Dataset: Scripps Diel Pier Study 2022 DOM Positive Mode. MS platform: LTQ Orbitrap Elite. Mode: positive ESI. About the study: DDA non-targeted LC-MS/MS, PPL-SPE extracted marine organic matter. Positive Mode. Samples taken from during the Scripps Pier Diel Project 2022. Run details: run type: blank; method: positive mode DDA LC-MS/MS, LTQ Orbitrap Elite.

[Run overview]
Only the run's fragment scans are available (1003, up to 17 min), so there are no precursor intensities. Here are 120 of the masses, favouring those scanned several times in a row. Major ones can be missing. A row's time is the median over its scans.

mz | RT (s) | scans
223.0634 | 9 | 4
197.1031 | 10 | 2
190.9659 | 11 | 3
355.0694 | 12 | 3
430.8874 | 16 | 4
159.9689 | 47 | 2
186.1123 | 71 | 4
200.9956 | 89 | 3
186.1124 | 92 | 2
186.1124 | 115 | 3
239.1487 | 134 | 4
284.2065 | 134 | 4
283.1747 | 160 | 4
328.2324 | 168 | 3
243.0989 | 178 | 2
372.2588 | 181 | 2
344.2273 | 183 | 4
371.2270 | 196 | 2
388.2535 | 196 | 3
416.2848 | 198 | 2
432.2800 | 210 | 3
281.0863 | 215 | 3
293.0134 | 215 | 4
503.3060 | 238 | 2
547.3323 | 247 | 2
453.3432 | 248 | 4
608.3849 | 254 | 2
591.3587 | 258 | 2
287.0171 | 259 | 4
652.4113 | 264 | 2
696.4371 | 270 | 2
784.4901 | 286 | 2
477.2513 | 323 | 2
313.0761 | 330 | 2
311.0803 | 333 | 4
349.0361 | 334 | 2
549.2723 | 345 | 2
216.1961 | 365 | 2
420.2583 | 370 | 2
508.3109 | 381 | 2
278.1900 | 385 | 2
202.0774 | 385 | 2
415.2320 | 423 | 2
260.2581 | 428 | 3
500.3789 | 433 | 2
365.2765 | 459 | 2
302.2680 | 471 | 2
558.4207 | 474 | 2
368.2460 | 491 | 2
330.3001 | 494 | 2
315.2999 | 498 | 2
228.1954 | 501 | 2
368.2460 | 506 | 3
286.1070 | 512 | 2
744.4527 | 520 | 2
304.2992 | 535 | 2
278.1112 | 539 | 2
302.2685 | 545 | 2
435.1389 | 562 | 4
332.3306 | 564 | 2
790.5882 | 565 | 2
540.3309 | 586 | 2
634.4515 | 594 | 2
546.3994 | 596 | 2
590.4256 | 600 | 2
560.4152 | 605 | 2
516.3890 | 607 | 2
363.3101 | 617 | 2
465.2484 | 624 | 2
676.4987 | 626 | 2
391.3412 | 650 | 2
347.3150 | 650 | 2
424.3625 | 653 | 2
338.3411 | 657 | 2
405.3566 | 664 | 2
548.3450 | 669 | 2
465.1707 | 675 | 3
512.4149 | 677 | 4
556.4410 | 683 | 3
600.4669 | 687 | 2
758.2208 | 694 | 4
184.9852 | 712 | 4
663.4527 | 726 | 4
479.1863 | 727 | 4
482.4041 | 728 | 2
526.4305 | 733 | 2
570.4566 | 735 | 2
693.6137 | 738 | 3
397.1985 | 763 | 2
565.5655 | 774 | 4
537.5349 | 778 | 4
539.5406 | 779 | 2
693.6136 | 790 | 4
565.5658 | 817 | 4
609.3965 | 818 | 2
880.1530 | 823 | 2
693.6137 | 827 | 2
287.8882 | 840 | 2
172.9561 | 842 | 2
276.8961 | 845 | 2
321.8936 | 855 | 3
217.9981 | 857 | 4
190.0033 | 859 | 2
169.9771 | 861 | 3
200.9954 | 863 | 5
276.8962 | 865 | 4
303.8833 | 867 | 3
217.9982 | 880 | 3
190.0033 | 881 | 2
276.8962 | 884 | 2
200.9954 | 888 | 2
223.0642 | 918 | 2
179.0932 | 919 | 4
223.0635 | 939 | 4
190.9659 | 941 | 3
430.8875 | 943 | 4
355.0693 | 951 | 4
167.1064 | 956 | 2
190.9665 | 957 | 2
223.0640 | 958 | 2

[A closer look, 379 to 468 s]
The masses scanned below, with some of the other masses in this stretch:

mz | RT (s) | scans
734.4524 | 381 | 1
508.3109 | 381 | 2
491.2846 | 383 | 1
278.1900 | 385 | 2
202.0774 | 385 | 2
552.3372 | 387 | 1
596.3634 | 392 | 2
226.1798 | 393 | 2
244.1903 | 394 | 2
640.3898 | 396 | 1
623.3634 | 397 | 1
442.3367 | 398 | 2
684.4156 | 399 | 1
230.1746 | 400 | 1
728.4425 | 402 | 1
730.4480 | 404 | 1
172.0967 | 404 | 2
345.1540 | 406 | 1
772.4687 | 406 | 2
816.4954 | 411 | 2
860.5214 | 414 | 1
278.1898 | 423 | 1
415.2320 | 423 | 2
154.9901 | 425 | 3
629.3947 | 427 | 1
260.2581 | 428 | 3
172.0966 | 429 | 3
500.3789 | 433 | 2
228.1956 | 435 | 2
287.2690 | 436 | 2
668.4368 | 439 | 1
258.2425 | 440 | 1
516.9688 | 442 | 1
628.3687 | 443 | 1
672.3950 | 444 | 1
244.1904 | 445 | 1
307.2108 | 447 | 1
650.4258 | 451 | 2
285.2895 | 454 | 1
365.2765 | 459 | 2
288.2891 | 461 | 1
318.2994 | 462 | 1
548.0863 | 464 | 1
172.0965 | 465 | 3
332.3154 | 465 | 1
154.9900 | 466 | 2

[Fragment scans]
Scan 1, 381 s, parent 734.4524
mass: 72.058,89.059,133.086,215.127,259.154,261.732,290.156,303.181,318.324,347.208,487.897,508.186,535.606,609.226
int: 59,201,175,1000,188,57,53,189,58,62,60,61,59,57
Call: Ion C33H68NO16+, likely [M+NH4]+ of C33H64O16; structure open.
Fragment ions:
  508.186 C17H34NO16+
  303.181 C18H25NO3+•
  215.127 C11H19O4+
  89.059 C4H9O2+

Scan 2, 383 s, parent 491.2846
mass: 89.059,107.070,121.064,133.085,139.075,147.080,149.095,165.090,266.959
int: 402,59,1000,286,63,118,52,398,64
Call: [M+H]+ of C24H42O10, probably OCCOCCOCCOCCOCCOCCOCCOCCOCCOc1ccccc1.
Candidates for C24H42O10 [M+H]+, with the chance of each:
  71% OCCOCCOCCOCCOCCOCCOCCOCCOCCOc1ccccc1
  29% none of these
Fragment ions:
  165.090 C10H13O2+ (piece *CCOCCOc1ccccc1)
  149.095 C10H13O+
  147.080 C10H11O+
  139.075 C8H11O2+ (piece *OCCOc1ccccc1)
  121.064 C8H9O+ (piece *CCOc1ccccc1)
  107.070 C4H11O3+ (piece *OCCOCCO)
  89.059 C4H9O2+ (piece *CCOCCO)

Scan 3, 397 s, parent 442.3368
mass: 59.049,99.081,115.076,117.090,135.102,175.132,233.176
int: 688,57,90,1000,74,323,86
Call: [M+NH4]+ of C21H44O8, probably PPG (7), CC(O)COC(C)COC(C)COC(C)COC(C)COC(C)COC(C)CO.
Candidates for C21H44O8 [M+NH4]+, with the chance of each:
  83% PPG (7), CC(O)COC(C)COC(C)COC(C)COC(C)COC(C)COC(C)CO
  3% CC(O)COCC(C)OCC(C)OCC(C)OCC(C)OCC(C)OCC(C)O
  14% none of these
Fragment ions:
  175.132 C9H19O3+
  135.102 C6H15O3+
  117.090 C6H13O2+
  115.076 C6H11O2+
  99.081 C6H11O+
  59.049 C3H7O+

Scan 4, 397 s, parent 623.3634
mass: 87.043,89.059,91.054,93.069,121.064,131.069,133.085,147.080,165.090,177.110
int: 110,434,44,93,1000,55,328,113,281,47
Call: [M+H]+ of C30H54O13, probably OCCOCCOCCOCCOCCOCCOCCOCCOCCOCCOCCOCCOc1ccccc1. Likely class: Phenol ethers.
Candidates for C30H54O13 [M+H]+, with the chance of each:
  71% OCCOCCOCCOCCOCCOCCOCCOCCOCCOCCOCCOCCOc1ccccc1
  29% none of these
Fragment ions:
  177.110 C8H17O4+ (piece *CCOCCOCCOCCO)
  165.090 C10H13O2+ (piece *CCOCCOc1ccccc1)
  147.080 C10H11O+
  131.069 C6H11O3+
  121.064 C8H9O+ (piece *CCOc1ccccc1)
  93.069 C7H9+
  91.054 C7H7+
  89.059 C4H9O2+ (piece *CCOCCO)
  87.043 C4H7O2+

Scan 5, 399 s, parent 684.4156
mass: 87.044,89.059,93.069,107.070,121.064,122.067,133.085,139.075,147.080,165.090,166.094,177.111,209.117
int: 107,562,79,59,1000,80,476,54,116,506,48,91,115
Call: Tentatively OCCOCCOCCOCCOCCOCCOCCOCCOCCOCCOCCOCCOCCOc1ccccc1 (C32H58O14, [M+NH4]+). Likely class: Phenol ethers.
Candidates for C32H58O14 [M+NH4]+, with the chance of each:
  61% OCCOCCOCCOCCOCCOCCOCCOCCOCCOCCOCCOCCOCCOc1ccccc1
  39% none of these
Fragment ions:
  209.117 C12H17O3+
  177.111 C8H17O4+
  165.090 C10H13O2+
  147.080 C10H11O+
  139.075 C8H11O2+
  121.064 C8H9O+
  107.070 C4H11O3+
  93.069 C7H9+
  89.059 C4H9O2+
  87.044 C4H7O2+

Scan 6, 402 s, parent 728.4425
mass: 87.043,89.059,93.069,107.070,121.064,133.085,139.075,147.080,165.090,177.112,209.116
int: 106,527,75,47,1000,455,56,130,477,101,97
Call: Tentatively OCCOCCOCCOCCOCCOCCOCCOCCOCCOCCOCCOCCOCCOCCOc1ccccc1 (C34H62O15, [M+NH4]+). Likely class: Phenol ethers.
Candidates for C34H62O15 [M+NH4]+, with the chance of each:
  64% OCCOCCOCCOCCOCCOCCOCCOCCOCCOCCOCCOCCOCCOCCOc1ccccc1
  36% none of these
Fragment ions:
  209.116 C12H17O3+
  177.112 C8H17O4+
  165.090 C10H13O2+
  147.080 C10H11O+
  139.075 C8H11O2+
  121.064 C8H9O+
  107.070 C4H11O3+
  93.069 C7H9+
  89.059 C4H9O2+
  87.043 C4H7O2+

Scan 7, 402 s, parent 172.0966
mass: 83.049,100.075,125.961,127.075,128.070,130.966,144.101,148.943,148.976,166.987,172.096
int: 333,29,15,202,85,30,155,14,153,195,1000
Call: Ion formula probably C8H14NO3+.
Candidates for C8H13NO3 [M+H]+, with the chance of each:
  30% 1,4-dioxa-8-azaspiro[4.5]decane-8-carbaldehyde, O=CN1CCC2(CC1)OCCO2
  70% none of these
Fragment ions:
  172.096 C8H14NO3+ precursor
  144.101 C7H14NO2+ loss of CO
  128.070 C6H10NO2+ loss of C2H4O
  127.075 C7H11O2+ loss of CH3NO
  100.075 C5H10NO+ loss of C3H4O2
  83.049 C5H7O+ loss of C3H7NO2

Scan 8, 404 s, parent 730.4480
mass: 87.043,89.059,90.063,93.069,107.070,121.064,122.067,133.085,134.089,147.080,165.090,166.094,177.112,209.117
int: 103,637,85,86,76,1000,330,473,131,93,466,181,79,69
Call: Tentatively OCCOCCOCCOCCOCCOCCOCCOCCOCCOCCOCCOCCOCCOCCOc1ccccc1 (C34H62O15, [M+NH4]+). Likely class: Phenol ethers. What was isolated is the M+2 isotope of that ion.

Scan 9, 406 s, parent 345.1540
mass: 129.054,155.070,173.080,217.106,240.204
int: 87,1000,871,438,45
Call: Ion formula probably C16H25O8+.
Fragment ions:
  217.106 C10H17O5+ loss of C6H8O3
  173.080 C8H13O4+ loss of C8H12O4
  155.070 C8H11O3+ loss of C8H14O5
  129.054 C6H9O3+

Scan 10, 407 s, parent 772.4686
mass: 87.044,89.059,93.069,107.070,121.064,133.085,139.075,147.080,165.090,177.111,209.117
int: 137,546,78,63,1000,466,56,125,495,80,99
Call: [M+NH4]+ of C36H66O16, probably OCCOCCOCCOCCOCCOCCOCCOCCOCCOCCOCCOCCOCCOCCOCCOc1ccccc1. Likely class: Phenol ethers.
Candidates for C36H66O16 [M+NH4]+, with the chance of each:
  72% OCCOCCOCCOCCOCCOCCOCCOCCOCCOCCOCCOCCOCCOCCOCCOc1ccccc1
  28% none of these
Fragment ions:
  209.117 C12H17O3+ (piece *CCOCCOCCOc1ccccc1)
  177.111 C8H17O4+ (piece *CCOCCOCCOCCO)
  165.090 C10H13O2+ (piece *CCOCCOc1ccccc1)
  147.080 C10H11O+
  139.075 C8H11O2+ (piece *OCCOc1ccccc1)
  121.064 C8H9O+ (piece *CCOc1ccccc1)
  107.070 C4H11O3+ (piece *OCCOCCO)
  93.069 C7H9+
  89.059 C4H9O2+ (piece *CCOCCO)
  87.044 C4H7O2+

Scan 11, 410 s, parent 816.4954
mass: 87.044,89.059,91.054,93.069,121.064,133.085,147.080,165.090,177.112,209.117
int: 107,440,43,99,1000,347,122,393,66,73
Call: Ion C38H74NO17+, likely [M+NH4]+ of C38H70O17; structure open.
Candidates for C38H70O17 [M+NH4]+, with the chance of each:
  21% OCCOCCOCCOCCOCCOCCOCCOCCOCCOCCOCCOCCOCCOCCOCCOCCOc1ccccc1 (in silico)
  79% none of these
Fragment ions:
  209.117 C12H17O3+
  177.112 C8H17O4+
  165.090 C10H13O2+
  147.080 C10H11O+
  121.064 C8H9O+
  93.069 C7H9+
  91.054 C7H7+
  89.059 C4H9O2+
  87.044 C4H7O2+

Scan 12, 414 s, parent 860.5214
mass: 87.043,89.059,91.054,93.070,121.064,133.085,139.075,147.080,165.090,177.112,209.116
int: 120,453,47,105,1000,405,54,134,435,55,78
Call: Fragments with one fitting formula: 165.090 C10H13O2+, 139.075 C8H11O2+, 121.064 C8H9O+, 93.070 C7H9+, 89.059 C4H9O2+, 87.043 C4H7O2+.

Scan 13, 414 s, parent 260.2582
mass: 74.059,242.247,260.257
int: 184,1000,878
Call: Ion C15H34NO2+, likely [M+H]+ of C15H33NO2; structure open.
Fragment ions:
  260.257 C15H34NO2+ precursor
  242.247 C15H32NO+ loss of H2O
  74.059 C3H8NO+ loss of C12H26O

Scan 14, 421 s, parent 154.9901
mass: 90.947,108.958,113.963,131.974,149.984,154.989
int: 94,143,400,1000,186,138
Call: Reads as inorganic or metal-containing ion.

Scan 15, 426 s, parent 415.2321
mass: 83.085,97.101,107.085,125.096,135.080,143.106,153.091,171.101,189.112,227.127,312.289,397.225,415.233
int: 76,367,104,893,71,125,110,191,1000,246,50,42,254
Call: Ion formula C21H35O8+; adduct and structure open.
Fragment ions:
  415.233 C21H35O8+ precursor
  227.127 C12H19O4+ loss of C9H16O4
  189.112 C9H17O4+
  171.101 C9H15O3+
  153.091 C9H13O2+
  143.106 C8H15O2+
  135.080 C9H11O+
  125.096 C8H13O+
  107.085 C8H11+
  97.101 C7H13+
  83.085 C6H11+

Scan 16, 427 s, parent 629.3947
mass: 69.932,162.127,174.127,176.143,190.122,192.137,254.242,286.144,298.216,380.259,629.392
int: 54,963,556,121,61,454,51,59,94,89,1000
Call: Fragments with one fitting formula: 174.127 C12H16N+, 162.127 C11H16N+.

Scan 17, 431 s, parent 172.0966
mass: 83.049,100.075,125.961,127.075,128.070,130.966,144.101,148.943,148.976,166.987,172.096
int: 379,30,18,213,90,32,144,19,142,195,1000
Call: Ion formula probably C8H14NO3+.
Candidates for C8H13NO3 [M+H]+, with the chance of each:
  30% 1,4-dioxa-8-azaspiro[4.5]decane-8-carbaldehyde, O=CN1CCC2(CC1)OCCO2
  70% none of these
Fragment ions:
  172.096 C8H14NO3+ precursor
  144.101 C7H14NO2+ loss of CO
  128.070 C6H10NO2+ loss of C2H4O
  127.075 C7H11O2+ loss of CH3NO
  100.075 C5H10NO+ loss of C3H4O2
  83.049 C5H7O+ loss of C3H7NO2

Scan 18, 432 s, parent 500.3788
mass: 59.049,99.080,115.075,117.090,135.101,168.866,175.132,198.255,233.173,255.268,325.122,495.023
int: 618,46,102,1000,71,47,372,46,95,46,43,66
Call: Tentatively PPG (8), CC(O)COC(C)COC(C)COC(C)COC(C)COC(C)COC(C)COC(C)CO (C24H50O9, [M+NH4]+). Likely class: Organooxygen compounds.
Candidates for C24H50O9 [M+NH4]+, with the chance of each:
  69% PPG (8), CC(O)COC(C)COC(C)COC(C)COC(C)COC(C)COC(C)COC(C)CO
  6% CC(O)COC(C)COC(C)COC(C)COCC(C)OCC(C)OCC(C)OCC(C)O
  25% none of these
Fragment ions:
  255.268 C17H35O+
  233.173 C12H25O4+
  175.132 C9H19O3+
  135.101 C6H15O3+
  117.090 C6H13O2+
  115.075 C6H11O2+
  99.080 C6H11O+
  59.049 C3H7O+

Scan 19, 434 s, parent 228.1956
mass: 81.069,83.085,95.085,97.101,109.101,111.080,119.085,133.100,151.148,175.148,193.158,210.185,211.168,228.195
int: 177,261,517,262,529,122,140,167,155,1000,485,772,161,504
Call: Ion formula C13H26NO2+; adduct and structure open. Likely class: Fatty Acyls.
Fragment ions:
  228.195 C13H26NO2+ precursor
  211.168 C13H23O2+ loss of NH3
  210.185 C13H24NO+ loss of H2O
  193.158 C13H21O+ loss of H2O + NH3
  175.148 C13H19+ loss of 2 H2O + NH3
  151.148 C11H19+ loss of C2H7NO2
  119.085 C9H11+
  111.080 C7H11O+ loss of C6H15NO
  109.101 C8H13+ loss of C5H13NO2
  97.101 C7H13+ loss of C6H13NO2
  95.085 C7H11+ loss of C6H15NO2
  83.085 C6H11+ loss of C7H15NO2
  81.069 C6H9+ loss of C7H17NO2

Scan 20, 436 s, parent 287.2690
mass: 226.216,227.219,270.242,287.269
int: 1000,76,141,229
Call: Ion C16H35N2O2+, likely [M+H]+ of C16H34N2O2; structure open.
Candidates for C16H34N2O2 [M+H]+, with the chance of each:
  47% N-[2-(2-hydroxyethylamino)ethyl]dodecanamide, CCCCCCCCCCCC(=O)NCCNCCO
  5% N-(2-aminoethyl)-N-(2-hydroxyethyl)dodecanamide, CCCCCCCCCCCC(=O)N(CCN)CCO
  48% none of these
Fragment ions:
  287.269 C16H35N2O2+ precursor
  270.242 C16H32NO2+ loss of NH3
  226.216 C14H28NO+ loss of C2H7NO

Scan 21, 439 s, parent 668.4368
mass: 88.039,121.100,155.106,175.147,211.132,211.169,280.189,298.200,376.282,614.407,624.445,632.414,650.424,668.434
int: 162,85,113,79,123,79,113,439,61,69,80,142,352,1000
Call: Ion formula C36H62NO10+; adduct and structure open.
Fragment ions:
  668.434 C36H62NO10+ precursor
  650.424 C36H60NO9+ loss of H2O
  632.414 C36H58NO8+ loss of 2 H2O
  624.445 C35H62NO8+ loss of CO2
  376.282 C23H38NO3+
  298.200 C16H28NO4+
  280.189 C16H26NO3+
  211.169 C13H23O2+
  211.132 C12H19O3+
  175.147 C13H19+
  155.106 C9H15O2+
  121.100 C9H13+
  88.039 C3H6NO2+

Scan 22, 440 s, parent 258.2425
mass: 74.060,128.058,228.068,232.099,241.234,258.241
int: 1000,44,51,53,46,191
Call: Ion formula C15H32NO2+; adduct and structure open.
Fragment ions:
  258.241 C15H32NO2+ precursor
  74.060 C3H8NO+ loss of C12H24O

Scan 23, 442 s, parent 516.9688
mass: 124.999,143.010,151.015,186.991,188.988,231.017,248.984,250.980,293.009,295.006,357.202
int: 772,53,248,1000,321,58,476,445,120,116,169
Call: Formula candidates: C19H12NaO12P2+, score 0.32.

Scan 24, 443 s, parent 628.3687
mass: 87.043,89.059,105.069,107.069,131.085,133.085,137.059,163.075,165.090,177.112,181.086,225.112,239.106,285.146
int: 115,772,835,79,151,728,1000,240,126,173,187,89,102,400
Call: Formula candidates: C32H54NO11+, score 0.74. If right, neutral C32H50O11, [M+NH4]+. Assuming C32H54NO11+: fragments: 285.146 C18H21O3+, 239.106 C16H15O2+, 225.112 C12H17O4+, 181.086 C10H13O3+, 177.112 C8H17O4+, 165.090 C10H13O2+, 163.075 C10H11O2+, 137.059 C8H9O2+, 131.085 C10H11+, 107.069 C4H11O3+, 105.069 C8H9+, 89.059 C4H9O2+, 87.043 C4H7O2+.

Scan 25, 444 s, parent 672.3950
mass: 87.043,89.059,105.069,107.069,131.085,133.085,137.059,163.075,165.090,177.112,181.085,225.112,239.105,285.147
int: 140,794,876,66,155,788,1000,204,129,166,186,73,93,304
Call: Formula candidates: C34H58NO12+, score 0.73. If right, neutral C34H54O12, [M+NH4]+. Assuming C34H58NO12+: peaks explained: 285.147 C18H21O3+, 239.105 C16H15O2+, 225.112 C12H17O4+, 181.085 C10H13O3+, 177.112 C8H17O4+, 165.090 C10H13O2+, 163.075 C10H11O2+, 137.059 C8H9O2+, 131.085 C10H11+, 107.069 C4H11O3+, 105.069 C8H9+, 89.059 C4H9O2+, 87.043 C4H7O2+.

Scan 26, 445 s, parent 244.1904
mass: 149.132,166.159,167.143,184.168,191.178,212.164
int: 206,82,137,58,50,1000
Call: Ion C13H26NO3+, likely [M+H]+ of C13H25NO3; structure open. Likely class: Fatty Acyls.
Fragment ions:
  212.164 C12H22NO2+ loss of CH4O
  184.168 C11H22NO+ loss of C2H4O2
  167.143 C11H19O+ loss of C2H7NO2
  166.159 C11H20N+ loss of C2H6O3
  149.132 C11H17+

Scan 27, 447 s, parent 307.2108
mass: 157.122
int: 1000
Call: [M+H]+ of C15H30O6, probably 2-[2-[2-(2-hydroxyethoxy)ethoxy]ethoxy]ethyl heptanoate, CCCCCCC(=O)OCCOCCOCCOCCO.
Candidates for C15H30O6 [M+H]+, with the chance of each:
  76% 2-[2-[2-(2-hydroxyethoxy)ethoxy]ethoxy]ethyl heptanoate, CCCCCCC(=O)OCCOCCOCCOCCO
  24% none of these
Fragment ions:
  157.122 C9H17O2+ (piece *CCOC(=O)CCCCCC)

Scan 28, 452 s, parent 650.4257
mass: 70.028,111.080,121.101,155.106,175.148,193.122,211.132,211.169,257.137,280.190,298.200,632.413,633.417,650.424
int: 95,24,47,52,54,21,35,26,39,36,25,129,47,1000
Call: Ion formula probably C36H60NO9+.
Fragment ions:
  650.424 C36H60NO9+ precursor
  632.413 C36H58NO8+ loss of H2O
  298.200 C16H28NO4+
  280.190 C16H26NO3+
  257.137 C13H21O5+
  211.169 C13H23O2+
  211.132 C12H19O3+
  193.122 C12H17O2+
  175.148 C13H19+
  155.106 C9H15O2+
  121.101 C9H13+
  111.080 C7H11O+
  70.028 C3H4NO+

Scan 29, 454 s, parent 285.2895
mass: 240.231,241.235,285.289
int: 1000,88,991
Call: Tentatively N-[3-(Dimethylamino)propyl]dodecanamide, CCCCCCCCCCCC(=O)NCCCN(C)C or a related isomer (C17H36N2O, [M+H]+).
Fragment ions:
  285.289 C17H37N2O+ precursor
  240.231 C15H30NO+ loss of C2H7N

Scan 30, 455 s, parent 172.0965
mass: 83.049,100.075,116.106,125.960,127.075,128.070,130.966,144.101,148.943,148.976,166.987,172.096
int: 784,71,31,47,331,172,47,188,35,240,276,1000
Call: Ion formula probably C8H14NO3+.
Candidates for C8H13NO3 [M+H]+, with the chance of each:
  30% 1,4-dioxa-8-azaspiro[4.5]decane-8-carbaldehyde, O=CN1CCC2(CC1)OCCO2
  70% none of these
Fragment ions:
  172.096 C8H14NO3+ precursor
  144.101 C7H14NO2+ loss of CO
  128.070 C6H10NO2+ loss of C2H4O
  127.075 C7H11O2+ loss of CH3NO
  116.106 C6H14NO+ loss of C2O2
  100.075 C5H10NO+ loss of C3H4O2
  83.049 C5H7O+ loss of C3H7NO2

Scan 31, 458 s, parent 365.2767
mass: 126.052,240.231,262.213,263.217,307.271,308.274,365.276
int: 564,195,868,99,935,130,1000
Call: [M+Na]+ of C19H38N2O3: Lauramidopropyl betaine, CCCCCCCCCCCC(=O)NCCC[N+](C)(C)CC(=O)[O-], or an isomer much like it. Likely class: Carboxylic acids and derivatives.
Fragment ions:
  365.276 C19H38N2NaO3+ precursor
  307.271 C17H36N2NaO+ loss of C2H2O2
  262.213 C15H29NNaO+ loss of C4H9NO2
  240.231 C15H30NO+ loss of C4H8NNaO2
  126.052 C4H9NNaO2+

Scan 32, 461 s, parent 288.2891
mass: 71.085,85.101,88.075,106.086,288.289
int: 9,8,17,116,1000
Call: Ion formula C17H38NO2+; adduct and structure open.
Fragment ions:
  288.289 C17H38NO2+ precursor
  85.101 C6H13+
  71.085 C5H11+

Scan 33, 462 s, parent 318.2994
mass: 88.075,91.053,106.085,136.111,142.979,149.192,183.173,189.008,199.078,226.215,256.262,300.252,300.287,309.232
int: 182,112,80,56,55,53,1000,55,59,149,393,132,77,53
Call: Formula candidates: C18H40NO3+, score 0.60. Assuming C18H40NO3+: fragment formulas: 256.262 C16H34NO+, 136.111 C9H14N+, 106.085 C4H12NO2+, 91.053 C7H7+, 88.075 C4H10NO+.

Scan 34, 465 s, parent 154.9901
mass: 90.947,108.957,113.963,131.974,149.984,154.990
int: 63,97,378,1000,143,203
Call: Reads as inorganic or metal-containing ion.

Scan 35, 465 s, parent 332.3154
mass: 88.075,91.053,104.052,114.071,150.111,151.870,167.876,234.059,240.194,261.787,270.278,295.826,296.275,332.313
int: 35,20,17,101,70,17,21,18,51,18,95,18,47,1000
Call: Ion formula probably C19H42NO3+.

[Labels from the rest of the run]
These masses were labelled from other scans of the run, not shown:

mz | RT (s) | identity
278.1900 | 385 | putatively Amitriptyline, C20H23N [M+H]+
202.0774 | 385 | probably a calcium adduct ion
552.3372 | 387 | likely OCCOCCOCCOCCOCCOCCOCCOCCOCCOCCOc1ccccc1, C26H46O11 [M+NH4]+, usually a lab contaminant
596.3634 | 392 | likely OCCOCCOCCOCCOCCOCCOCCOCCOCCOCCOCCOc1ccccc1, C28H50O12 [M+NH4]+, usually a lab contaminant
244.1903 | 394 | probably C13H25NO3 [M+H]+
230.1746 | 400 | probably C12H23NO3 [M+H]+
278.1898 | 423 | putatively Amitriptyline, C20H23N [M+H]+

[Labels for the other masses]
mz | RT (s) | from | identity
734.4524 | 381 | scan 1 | probably C33H64O16 [M+NH4]+
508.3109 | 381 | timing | probably [M+NH4]+ of the molecule that gives 491.2846 (likely OCCOCCOCCOCCOCCOCCOCCOCCOCCOc1ccccc1), usually a lab contaminant
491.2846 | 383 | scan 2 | likely OCCOCCOCCOCCOCCOCCOCCOCCOCCOc1ccccc1, C24H42O10 [M+H]+, usually a lab contaminant
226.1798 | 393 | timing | probably [M+H-H2O]+ of the molecule that gives 244.1903 (C13H25NO3)
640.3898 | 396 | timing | probably [M+NH4]+ of the molecule that gives 623.3634 (C30H54O13), usually a lab contaminant
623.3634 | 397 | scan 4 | likely OCCOCCOCCOCCOCCOCCOCCOCCOCCOCCOCCOCCOc1ccccc1, C30H54O13 [M+H]+, usually a lab contaminant
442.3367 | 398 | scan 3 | likely PPG (7), C21H44O8 [M+NH4]+, usually a lab contaminant
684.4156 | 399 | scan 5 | tentatively OCCOCCOCCOCCOCCOCCOCCOCCOCCOCCOCCOCCOCCOc1ccccc1, C32H58O14 [M+NH4]+, usually a lab contaminant
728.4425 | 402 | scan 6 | tentatively OCCOCCOCCOCCOCCOCCOCCOCCOCCOCCOCCOCCOCCOCCOc1ccccc1, C34H62O15 [M+NH4]+, usually a lab contaminant
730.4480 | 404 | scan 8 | perhaps an isotope peak of C34H66NO15+
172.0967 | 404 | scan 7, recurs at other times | tentatively C8H14NO3+ (perhaps background, or a peak's tail)
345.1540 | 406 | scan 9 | tentatively C16H25O8+
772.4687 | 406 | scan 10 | likely OCCOCCOCCOCCOCCOCCOCCOCCOCCOCCOCCOCCOCCOCCOCCOc1ccccc1, C36H66O16 [M+NH4]+, usually a lab contaminant
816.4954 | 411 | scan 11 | probably C38H70O17 [M+NH4]+, in a PEG-type series, so probably a contaminant
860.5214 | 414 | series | probably an ethoxylated polymer, in a series 44.026 Da apart in neutral mass
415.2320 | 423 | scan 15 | C21H35O8+
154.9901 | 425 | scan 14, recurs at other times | probably an inorganic or metal-containing ion (perhaps background, or a peak's tail)
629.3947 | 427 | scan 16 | unlabelled
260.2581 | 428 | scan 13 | probably C15H33NO2 [M+H]+
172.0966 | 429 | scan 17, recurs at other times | tentatively C8H14NO3+ (perhaps background, or a peak's tail)
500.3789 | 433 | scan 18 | tentatively PPG (8), C24H50O9 [M+NH4]+, usually a lab contaminant
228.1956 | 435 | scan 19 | C13H26NO2+
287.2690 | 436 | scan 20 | probably C16H34N2O2 [M+H]+
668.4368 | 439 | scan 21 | C36H62NO10+
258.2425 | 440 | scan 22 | C15H32NO2+
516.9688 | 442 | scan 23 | unlabelled
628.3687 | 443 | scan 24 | unlabelled
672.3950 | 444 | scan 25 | unlabelled
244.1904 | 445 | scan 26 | probably C13H25NO3 [M+H]+
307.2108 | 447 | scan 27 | likely 2-[2-[2-(2-hydroxyethoxy)ethoxy]ethoxy]ethyl heptanoate, C15H30O6 [M+H]+, usually a lab contaminant
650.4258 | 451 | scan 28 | tentatively C36H60NO9+
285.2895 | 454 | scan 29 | tentatively N-[3-(Dimethylamino)propyl]dodecanamide or an isomer, C17H36N2O [M+H]+, usually a lab contaminant
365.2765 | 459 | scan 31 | Lauramidopropyl betaine or an isomer, C19H38N2O3 [M+Na]+, usually a lab contaminant
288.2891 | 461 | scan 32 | C17H38NO2+
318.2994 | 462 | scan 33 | unlabelled
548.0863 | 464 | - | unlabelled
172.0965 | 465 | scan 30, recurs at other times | tentatively C8H14NO3+ (perhaps background, or a peak's tail)
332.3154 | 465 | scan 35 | tentatively C19H42NO3+
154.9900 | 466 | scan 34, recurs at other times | probably an inorganic or metal-containing ion (perhaps background, or a peak's tail)

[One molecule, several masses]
- At 383 s, 2 masses probably come from one molecule, likely OCCOCCOCCOCCOCCOCCOCCOCCOCCOc1ccccc1 (C24H42O10), usually a lab contaminant: 491.2846 [M+H]+ and 508.3109 [M+NH4]+.
- At 394 s, 2 masses probably come from one molecule, C13H25NO3: 244.1903 [M+H]+ and 226.1798 [M+H-H2O]+.
- At 397 s, 2 masses probably come from one molecule, likely OCCOCCOCCOCCOCCOCCOCCOCCOCCOCCOCCOCCOc1ccccc1 (C30H54O13), usually a lab contaminant: 623.3634 [M+H]+ and 640.3898 [M+NH4]+.